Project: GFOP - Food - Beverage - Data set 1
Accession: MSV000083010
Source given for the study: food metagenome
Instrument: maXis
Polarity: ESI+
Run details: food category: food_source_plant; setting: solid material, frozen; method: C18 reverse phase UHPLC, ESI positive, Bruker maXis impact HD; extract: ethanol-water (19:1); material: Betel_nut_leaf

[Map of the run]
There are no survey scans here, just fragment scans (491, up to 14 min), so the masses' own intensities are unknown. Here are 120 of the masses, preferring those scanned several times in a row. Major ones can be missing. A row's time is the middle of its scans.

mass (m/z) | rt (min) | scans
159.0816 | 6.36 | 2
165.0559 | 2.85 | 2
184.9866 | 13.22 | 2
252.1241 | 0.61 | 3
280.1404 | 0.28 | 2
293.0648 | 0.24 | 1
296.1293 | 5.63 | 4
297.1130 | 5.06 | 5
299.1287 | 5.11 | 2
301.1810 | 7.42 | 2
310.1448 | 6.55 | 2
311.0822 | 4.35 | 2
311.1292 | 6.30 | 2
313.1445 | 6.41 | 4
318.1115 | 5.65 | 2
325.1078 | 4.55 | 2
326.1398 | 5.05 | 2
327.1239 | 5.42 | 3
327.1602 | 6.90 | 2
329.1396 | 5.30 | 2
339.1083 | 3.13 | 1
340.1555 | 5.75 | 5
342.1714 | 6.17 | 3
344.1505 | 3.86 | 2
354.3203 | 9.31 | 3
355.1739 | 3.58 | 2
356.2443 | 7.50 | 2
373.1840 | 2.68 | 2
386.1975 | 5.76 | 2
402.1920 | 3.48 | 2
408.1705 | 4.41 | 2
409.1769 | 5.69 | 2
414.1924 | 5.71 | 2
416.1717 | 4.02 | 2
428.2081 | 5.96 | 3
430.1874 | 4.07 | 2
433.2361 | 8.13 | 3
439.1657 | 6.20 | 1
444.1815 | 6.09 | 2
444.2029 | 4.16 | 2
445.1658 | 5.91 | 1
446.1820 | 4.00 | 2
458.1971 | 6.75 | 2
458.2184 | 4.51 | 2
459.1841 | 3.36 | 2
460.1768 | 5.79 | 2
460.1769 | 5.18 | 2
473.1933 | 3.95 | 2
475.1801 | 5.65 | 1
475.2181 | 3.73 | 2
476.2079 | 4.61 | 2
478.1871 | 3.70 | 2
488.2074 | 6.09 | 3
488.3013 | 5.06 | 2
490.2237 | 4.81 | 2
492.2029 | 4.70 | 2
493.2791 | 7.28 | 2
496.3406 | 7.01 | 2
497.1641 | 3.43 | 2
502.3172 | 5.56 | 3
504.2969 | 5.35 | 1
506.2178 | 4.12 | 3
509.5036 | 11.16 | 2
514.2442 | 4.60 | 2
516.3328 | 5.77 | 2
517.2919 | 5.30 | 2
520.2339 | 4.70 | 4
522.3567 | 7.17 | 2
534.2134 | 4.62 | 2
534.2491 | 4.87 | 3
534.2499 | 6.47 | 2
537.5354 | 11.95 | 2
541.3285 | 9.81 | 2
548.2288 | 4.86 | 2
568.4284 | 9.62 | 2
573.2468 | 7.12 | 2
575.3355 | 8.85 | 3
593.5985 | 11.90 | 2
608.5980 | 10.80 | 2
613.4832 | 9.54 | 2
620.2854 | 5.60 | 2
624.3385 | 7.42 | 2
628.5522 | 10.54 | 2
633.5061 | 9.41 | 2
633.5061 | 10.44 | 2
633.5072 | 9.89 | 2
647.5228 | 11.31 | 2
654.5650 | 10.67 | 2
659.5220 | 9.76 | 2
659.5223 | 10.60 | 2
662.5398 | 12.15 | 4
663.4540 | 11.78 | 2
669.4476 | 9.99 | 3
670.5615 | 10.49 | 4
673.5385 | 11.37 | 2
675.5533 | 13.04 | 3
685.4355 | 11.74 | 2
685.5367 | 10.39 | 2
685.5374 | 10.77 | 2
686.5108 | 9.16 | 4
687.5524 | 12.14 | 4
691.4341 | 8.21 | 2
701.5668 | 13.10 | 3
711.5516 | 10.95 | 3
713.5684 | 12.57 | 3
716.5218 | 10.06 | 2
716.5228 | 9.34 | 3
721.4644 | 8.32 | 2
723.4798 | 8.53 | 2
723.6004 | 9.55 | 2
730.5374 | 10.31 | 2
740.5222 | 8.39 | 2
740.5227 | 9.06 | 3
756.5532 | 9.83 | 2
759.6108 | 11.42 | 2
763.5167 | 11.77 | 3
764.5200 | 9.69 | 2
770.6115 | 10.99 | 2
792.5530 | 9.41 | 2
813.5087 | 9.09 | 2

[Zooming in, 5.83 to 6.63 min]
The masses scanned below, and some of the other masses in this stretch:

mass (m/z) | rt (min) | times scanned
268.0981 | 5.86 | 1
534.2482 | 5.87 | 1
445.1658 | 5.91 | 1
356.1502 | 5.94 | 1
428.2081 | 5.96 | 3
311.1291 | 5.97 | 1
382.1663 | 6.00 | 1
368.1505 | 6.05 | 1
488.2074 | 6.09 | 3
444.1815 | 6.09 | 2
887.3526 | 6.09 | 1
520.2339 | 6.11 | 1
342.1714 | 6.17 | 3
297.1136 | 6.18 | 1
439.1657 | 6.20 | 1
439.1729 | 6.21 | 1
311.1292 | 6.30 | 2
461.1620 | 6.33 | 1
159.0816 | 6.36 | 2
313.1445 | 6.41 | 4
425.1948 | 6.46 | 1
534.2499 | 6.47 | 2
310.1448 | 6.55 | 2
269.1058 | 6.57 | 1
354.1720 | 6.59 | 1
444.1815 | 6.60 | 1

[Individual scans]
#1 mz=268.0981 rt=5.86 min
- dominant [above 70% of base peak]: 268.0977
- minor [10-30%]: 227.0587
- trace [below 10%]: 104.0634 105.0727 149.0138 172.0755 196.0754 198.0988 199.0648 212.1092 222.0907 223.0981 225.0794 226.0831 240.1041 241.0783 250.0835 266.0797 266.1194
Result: The ion is C16H14NO3+.
Peaks: 212.1092 C14H14NO+; 240.1041 C15H14NO2+; 268.0977 C16H14NO3+ precursor

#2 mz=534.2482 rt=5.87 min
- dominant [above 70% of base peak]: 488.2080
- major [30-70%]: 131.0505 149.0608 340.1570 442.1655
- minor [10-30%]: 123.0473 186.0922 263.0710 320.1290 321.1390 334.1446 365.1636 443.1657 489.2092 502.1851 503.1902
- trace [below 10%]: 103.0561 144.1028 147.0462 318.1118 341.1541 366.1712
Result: Tentative composition C31H36NO7+.
Peaks: 103.0561 C8H7+; 131.0505 C9H7O+; 144.1028 C7H14NO2+; 147.0462 C9H7O2+; 149.0608 C9H9O2+; 186.0922 C12H12NO+; 263.0710 C17H11O3+; 320.1290 C20H18NO3+; 340.1570 C20H22NO4+; 341.1541 C24H21O2+; 365.1636 C19H25O7+; 366.1712 C22H24NO4+; 488.2080 C29H30NO6+

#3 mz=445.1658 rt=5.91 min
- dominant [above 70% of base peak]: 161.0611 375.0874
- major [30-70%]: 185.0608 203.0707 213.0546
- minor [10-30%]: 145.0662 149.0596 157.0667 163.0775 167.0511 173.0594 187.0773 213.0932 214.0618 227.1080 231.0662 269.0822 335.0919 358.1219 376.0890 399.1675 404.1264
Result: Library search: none. Formula candidates: C27H25O6+, score 0.26.

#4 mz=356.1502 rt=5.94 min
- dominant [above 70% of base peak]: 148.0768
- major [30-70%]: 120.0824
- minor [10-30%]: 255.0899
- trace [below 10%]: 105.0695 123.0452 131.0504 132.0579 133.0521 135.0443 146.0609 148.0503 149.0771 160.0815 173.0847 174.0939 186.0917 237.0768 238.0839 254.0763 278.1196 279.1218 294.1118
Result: Likely formula C20H21NO5 ([M+H]+, ion C20H22NO5+).
Peaks: 105.0695 C8H9+; 120.0824 C8H10N+; 123.0452 C7H7O2+; 131.0504 C9H7O+; 148.0768 C9H10NO+; 174.0939 C11H12NO+; 186.0917 C12H12NO+; 237.0768 C12H13O5+; 278.1196 C18H16NO2+
Possible structures for C20H21NO5 [M+H]+ (probability): COc1ccc2c(c1OC)C(=O)OC2CC(=O)c1ccc(N(C)C)cc1 11%; other 89%

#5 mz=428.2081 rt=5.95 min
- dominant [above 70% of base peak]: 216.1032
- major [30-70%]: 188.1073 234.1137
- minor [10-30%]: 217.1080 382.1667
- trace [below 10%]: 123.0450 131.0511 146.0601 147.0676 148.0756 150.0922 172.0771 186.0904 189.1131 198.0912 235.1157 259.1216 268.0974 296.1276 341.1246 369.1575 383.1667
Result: Likely formula C24H29NO6 ([M+H]+, ion C24H30NO6+).
Peaks: 131.0511 C9H7O+; 146.0601 C9H8NO+; 147.0676 C6H11O4+; 150.0922 C9H12NO+; 172.0771 C11H10NO+; 188.1073 C12H14NO+; 216.1032 C13H14NO2+; 234.1137 C13H16NO3+; 259.1216 C12H19O6+; 268.0974 C16H14NO3+; 382.1667 C22H24NO5+

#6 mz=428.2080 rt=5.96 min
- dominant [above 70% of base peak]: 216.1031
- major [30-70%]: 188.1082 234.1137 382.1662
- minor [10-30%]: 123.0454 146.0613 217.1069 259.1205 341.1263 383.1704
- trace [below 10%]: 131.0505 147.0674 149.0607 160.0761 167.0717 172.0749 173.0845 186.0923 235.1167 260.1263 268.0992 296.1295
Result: Likely formula C24H29NO6 ([M+H]+, ion C24H30NO6+).
Peaks: 123.0454 C7H7O2+; 131.0505 C9H7O+; 146.0613 C9H8NO+; 147.0674 C6H11O4+; 149.0607 C9H9O2+; 160.0761 C10H10NO+; 167.0717 C9H11O3+; 186.0923 C12H12NO+; 188.1082 C12H14NO+; 216.1031 C13H14NO2+; 234.1137 C13H16NO3+; 259.1205 C12H19O6+; 268.0992 C16H14NO3+; 296.1295 C18H18NO3+; 382.1662 C22H24NO5+

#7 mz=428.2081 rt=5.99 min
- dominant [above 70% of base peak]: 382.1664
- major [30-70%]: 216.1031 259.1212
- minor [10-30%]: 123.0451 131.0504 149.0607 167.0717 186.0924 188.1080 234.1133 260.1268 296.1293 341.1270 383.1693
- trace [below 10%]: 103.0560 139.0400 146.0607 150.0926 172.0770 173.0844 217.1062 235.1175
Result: Likely formula C24H29NO6 ([M+H]+, ion C24H30NO6+).
Peaks: 103.0560 C8H7+; 123.0451 C7H7O2+; 131.0504 C9H7O+; 139.0400 C7H7O3+; 146.0607 C9H8NO+; 149.0607 C9H9O2+; 150.0926 C9H12NO+; 167.0717 C9H11O3+; 172.0770 C11H10NO+; 186.0924 C12H12NO+; 188.1080 C12H14NO+; 216.1031 C13H14NO2+; 234.1133 C13H16NO3+; 259.1212 C12H19O6+; 296.1293 C18H18NO3+; 382.1664 C22H24NO5+

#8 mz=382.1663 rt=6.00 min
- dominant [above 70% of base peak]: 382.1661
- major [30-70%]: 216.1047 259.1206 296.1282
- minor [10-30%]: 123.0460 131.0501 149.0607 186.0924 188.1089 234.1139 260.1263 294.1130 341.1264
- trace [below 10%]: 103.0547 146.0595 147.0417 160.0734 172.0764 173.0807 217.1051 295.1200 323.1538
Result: The ion is C22H24NO5+.
Peaks: 103.0547 C8H7+; 123.0460 C7H7O2+; 131.0501 C9H7O+; 149.0607 C9H9O2+; 172.0764 C11H10NO+; 186.0924 C12H12NO+; 188.1089 C12H14NO+; 216.1047 C13H14NO2+; 234.1139 C13H16NO3+; 294.1130 C18H16NO3+; 296.1282 C18H18NO3+; 382.1661 C22H24NO5+ precursor

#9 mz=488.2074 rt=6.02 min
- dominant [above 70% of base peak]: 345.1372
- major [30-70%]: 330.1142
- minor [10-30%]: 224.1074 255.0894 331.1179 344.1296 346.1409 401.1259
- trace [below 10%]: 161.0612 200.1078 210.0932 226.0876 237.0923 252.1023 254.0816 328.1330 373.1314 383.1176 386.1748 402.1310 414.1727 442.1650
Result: Tentative composition C29H30NO6+.
Peaks: 161.0612 C10H9O2+; 200.1078 C13H14NO+; 210.0932 C14H12NO+; 224.1074 C15H14NO+; 226.0876 C14H12NO2+; 237.0923 C16H13O2+; 252.1023 C16H14NO2+; 254.0816 C15H12NO3+; 255.0894 C12H15O6+; 330.1142 C21H16NO3+; 344.1296 C22H18NO3+; 345.1372 C19H21O6+; 414.1727 C26H24NO4+; 442.1650 C27H24NO5+

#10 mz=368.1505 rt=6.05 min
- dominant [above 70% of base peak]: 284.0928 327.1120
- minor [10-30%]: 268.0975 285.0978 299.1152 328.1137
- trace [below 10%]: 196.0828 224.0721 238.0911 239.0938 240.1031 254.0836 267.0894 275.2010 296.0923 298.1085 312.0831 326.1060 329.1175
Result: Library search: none. Formula candidates: C21H22NO5+, score 0.83. Top candidate: [M+H]+ of C21H21NO5. If C21H22NO5+: assigned product ions: 296.0923 C17H14NO4+, 284.0928 C16H14NO4+, 268.0975 C16H14NO3+, 240.1031 C15H14NO2+, 224.0721 C14H10NO2+.

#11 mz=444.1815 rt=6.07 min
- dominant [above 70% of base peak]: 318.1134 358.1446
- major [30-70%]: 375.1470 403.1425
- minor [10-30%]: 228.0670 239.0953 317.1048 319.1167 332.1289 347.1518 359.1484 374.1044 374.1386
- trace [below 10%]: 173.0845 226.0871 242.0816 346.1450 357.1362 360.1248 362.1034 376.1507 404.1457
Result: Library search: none. Formula candidates: C27H26NO5+, score 0.38.

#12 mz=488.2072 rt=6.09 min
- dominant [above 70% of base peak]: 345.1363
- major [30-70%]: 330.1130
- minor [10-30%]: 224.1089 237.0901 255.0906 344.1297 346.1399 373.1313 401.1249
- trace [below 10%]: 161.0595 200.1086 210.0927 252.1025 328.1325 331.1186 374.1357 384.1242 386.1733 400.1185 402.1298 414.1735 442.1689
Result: Tentative composition C29H30NO6+.
Peaks: 200.1086 C13H14NO+; 210.0927 C14H12NO+; 224.1089 C15H14NO+; 252.1025 C16H14NO2+; 344.1297 C22H18NO3+; 345.1363 C19H21O6+; 384.1242 C24H18NO4+; 400.1185 C24H18NO5+; 414.1735 C26H24NO4+; 442.1689 C27H24NO5+

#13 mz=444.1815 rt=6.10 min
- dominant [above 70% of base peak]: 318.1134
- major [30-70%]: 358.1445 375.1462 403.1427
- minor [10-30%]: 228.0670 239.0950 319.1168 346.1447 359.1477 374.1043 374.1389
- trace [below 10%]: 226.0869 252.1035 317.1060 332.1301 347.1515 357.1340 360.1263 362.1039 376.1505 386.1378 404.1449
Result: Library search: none. Formula candidates: C19H30N3O7S+, score 0.17.

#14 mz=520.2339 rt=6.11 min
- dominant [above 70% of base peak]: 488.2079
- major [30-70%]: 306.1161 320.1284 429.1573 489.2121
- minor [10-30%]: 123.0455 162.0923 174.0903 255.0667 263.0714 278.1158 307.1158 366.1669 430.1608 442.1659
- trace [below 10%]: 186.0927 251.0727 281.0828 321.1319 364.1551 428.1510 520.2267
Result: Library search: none. No formula scored well. Neutral losses: CH4O to 488.2079.

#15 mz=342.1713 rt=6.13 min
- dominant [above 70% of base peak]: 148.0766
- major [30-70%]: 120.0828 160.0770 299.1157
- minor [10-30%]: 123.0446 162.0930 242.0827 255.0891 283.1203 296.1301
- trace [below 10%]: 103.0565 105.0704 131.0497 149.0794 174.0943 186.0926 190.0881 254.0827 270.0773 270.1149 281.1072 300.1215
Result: The ion is C20H24NO4+.
Peaks: 103.0565 C8H7+; 105.0704 C8H9+; 120.0828 C8H10N+; 123.0446 C7H7O2+; 131.0497 C9H7O+; 148.0766 C9H10NO+; 160.0770 C10H10NO+; 162.0930 C10H12NO+; 174.0943 C11H12NO+; 186.0926 C12H12NO+; 190.0881 C11H12NO2+; 242.0827 C14H12NO3+; 254.0827 C15H12NO3+; 270.0773 C15H12NO4+; 270.1149 C16H16NO3+; 296.1301 C18H18NO3+

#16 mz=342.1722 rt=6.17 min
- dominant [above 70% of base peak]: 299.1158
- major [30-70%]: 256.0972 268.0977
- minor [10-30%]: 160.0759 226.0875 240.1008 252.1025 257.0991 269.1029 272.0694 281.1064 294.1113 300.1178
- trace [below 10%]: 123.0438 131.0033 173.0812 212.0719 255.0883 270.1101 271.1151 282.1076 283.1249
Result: Tentative composition C20H24NO4+.
Peaks: 123.0438 C7H7O2+; 160.0759 C10H10NO+; 173.0812 C8H13O4+; 212.0719 C13H10NO2+; 226.0875 C14H12NO2+; 252.1025 C16H14NO2+; 256.0972 C15H14NO3+; 268.0977 C16H14NO3+; 271.1151 C20H15O+

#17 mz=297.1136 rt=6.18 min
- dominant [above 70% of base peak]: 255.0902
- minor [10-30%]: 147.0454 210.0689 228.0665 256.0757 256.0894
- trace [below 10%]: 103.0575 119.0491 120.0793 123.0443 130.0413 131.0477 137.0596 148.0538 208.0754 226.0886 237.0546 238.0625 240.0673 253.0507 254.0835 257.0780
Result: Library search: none. Formula candidates: C10H21N2O6S+, score 0.14.

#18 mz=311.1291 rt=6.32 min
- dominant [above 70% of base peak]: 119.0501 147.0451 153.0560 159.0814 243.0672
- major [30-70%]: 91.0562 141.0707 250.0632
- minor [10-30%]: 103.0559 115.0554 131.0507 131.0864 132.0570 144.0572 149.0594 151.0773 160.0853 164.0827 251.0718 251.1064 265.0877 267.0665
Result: The ion is C19H19O4+.
Peaks: 91.0562 C7H7+; 103.0559 C8H7+; 115.0554 C9H7+; 119.0501 C8H7O+; 131.0507 C9H7O+; 131.0864 C10H11+; 141.0707 C11H9+; 147.0451 C9H7O2+; 151.0773 C9H11O2+; 153.0560 C8H9O3+; 159.0814 C11H11O+; 243.0672 C14H11O4+; 251.0718 C16H11O3+; 265.0877 C17H13O3+; 267.0665 C16H11O4+

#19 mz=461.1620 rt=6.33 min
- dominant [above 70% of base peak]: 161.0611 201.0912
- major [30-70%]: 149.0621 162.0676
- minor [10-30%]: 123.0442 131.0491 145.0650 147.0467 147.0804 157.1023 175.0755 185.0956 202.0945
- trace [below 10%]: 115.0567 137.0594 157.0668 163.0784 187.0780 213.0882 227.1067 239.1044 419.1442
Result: Tentative composition C27H25O7+.
Peaks: 115.0567 C9H7+; 123.0442 C7H7O2+; 131.0491 C9H7O+; 137.0594 C8H9O2+; 145.0650 C10H9O+; 147.0467 C9H7O2+; 147.0804 C10H11O+; 149.0621 C9H9O2+; 157.0668 C11H9O+; 157.1023 C12H13+; 161.0611 C10H9O2+; 175.0755 C11H11O2+; 187.0780 C12H11O2+; 201.0912 C13H13O2+; 227.1067 C15H15O2+

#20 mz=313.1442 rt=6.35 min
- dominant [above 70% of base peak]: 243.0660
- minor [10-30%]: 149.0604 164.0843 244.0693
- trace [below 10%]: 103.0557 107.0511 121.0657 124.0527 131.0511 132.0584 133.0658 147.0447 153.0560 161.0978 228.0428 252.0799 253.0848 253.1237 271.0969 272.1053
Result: The ion is C19H21O4+.
Peaks: 103.0557 C8H7+; 121.0657 C8H9O+; 131.0511 C9H7O+; 133.0658 C9H9O+; 149.0604 C9H9O2+; 153.0560 C8H9O3+; 161.0978 C11H13O+; 243.0660 C14H11O4+; 253.1237 C17H17O2+

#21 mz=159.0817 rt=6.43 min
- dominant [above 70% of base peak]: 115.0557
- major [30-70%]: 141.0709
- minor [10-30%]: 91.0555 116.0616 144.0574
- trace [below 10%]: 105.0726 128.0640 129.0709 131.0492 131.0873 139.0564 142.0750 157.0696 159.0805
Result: The ion is C11H11O+.
Peaks: 91.0555 C7H7+; 115.0557 C9H7+; 129.0709 C10H9+; 141.0709 C11H9+; 159.0805 C11H11O+ precursor

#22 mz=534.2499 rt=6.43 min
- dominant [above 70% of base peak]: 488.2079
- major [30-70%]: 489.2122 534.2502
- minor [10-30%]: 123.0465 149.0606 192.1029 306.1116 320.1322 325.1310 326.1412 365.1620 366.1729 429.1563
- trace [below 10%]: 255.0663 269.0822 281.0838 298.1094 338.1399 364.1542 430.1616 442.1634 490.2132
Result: Tentative composition C31H36NO7+.
Peaks: 123.0465 C7H7O2+; 149.0606 C9H9O2+; 192.1029 C11H14NO2+; 255.0663 C15H11O4+; 269.0822 C16H13O4+; 281.0838 C17H13O4+; 298.1094 C17H16NO4+; 320.1322 C20H18NO3+; 325.1310 C16H21O7+; 326.1412 C19H20NO4+; 338.1399 C20H20NO4+; 365.1620 C19H25O7+; 366.1729 C22H24NO4+; 488.2079 C29H30NO6+; 534.2502 C31H36NO7+ precursor

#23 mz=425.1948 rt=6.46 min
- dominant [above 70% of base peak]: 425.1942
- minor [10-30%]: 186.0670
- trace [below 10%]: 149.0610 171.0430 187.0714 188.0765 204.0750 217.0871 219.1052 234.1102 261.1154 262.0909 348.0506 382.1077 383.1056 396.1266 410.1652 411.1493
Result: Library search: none. No formula scored well.

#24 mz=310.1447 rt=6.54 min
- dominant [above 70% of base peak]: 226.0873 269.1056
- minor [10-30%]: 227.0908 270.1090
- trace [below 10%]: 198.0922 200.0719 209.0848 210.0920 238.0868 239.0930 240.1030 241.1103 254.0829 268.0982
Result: Likely formula C19H19NO3 ([M+H]+, ion C19H20NO3+).
Peaks: 198.0922 C13H12NO+; 210.0920 C14H12NO+; 226.0873 C14H12NO2+; 238.0868 C15H12NO2+; 240.1030 C15H14NO2+

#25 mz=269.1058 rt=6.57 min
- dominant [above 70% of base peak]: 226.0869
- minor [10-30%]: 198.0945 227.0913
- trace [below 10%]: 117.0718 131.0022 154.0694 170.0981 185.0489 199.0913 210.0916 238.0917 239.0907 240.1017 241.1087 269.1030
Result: Reads as metal adduct ion.

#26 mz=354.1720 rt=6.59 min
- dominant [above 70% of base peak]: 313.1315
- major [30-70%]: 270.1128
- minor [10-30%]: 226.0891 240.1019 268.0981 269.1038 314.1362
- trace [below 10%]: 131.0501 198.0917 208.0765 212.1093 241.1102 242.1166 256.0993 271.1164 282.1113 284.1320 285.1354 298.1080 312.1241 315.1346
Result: Tentative composition C21H24NO4+.
Peaks: 131.0501 C9H7O+; 208.0765 C14H10NO+; 212.1093 C14H14NO+; 226.0891 C14H12NO2+; 240.1019 C15H14NO2+; 268.0981 C16H14NO3+; 270.1128 C16H16NO3+

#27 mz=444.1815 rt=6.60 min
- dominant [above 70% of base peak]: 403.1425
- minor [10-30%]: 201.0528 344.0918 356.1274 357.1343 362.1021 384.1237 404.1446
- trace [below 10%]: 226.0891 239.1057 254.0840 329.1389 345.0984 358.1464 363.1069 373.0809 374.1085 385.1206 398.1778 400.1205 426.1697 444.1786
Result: Tentative composition C27H26NO5+.
Peaks: 226.0891 C14H12NO2+; 254.0840 C15H12NO3+; 344.0918 C21H14NO4+; 358.1464 C23H20NO3+; 384.1237 C24H18NO4+; 398.1778 C26H24NO3+

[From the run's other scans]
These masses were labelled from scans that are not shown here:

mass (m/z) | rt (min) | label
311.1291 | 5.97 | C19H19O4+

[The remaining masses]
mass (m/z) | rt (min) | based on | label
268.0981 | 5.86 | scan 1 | C16H14NO3+
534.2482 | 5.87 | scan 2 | tentatively C31H36NO7+
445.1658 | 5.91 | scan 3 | unknown
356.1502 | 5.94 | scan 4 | probably C20H21NO5 [M+H]+
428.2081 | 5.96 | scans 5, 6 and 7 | probably C24H29NO6 [M+H]+
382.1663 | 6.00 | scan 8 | C22H24NO5+
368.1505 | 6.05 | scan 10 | unknown
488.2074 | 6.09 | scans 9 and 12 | tentatively C29H30NO6+
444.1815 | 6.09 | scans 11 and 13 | unknown
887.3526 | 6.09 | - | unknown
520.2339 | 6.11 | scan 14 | unknown
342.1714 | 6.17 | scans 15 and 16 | C20H24NO4+
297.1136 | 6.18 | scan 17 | unknown
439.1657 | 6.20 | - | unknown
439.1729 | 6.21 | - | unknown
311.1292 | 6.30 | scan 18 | C19H19O4+
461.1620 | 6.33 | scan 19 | tentatively C27H25O7+
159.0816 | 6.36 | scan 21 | C11H11O+
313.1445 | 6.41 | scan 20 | C19H21O4+
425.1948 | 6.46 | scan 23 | unknown
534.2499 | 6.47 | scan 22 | tentatively C31H36NO7+
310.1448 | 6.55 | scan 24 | probably C19H19NO3 [M+H]+
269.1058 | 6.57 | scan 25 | probably a metal adduct ion
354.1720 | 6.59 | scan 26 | tentatively C21H24NO4+
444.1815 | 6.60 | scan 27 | tentatively C27H26NO5+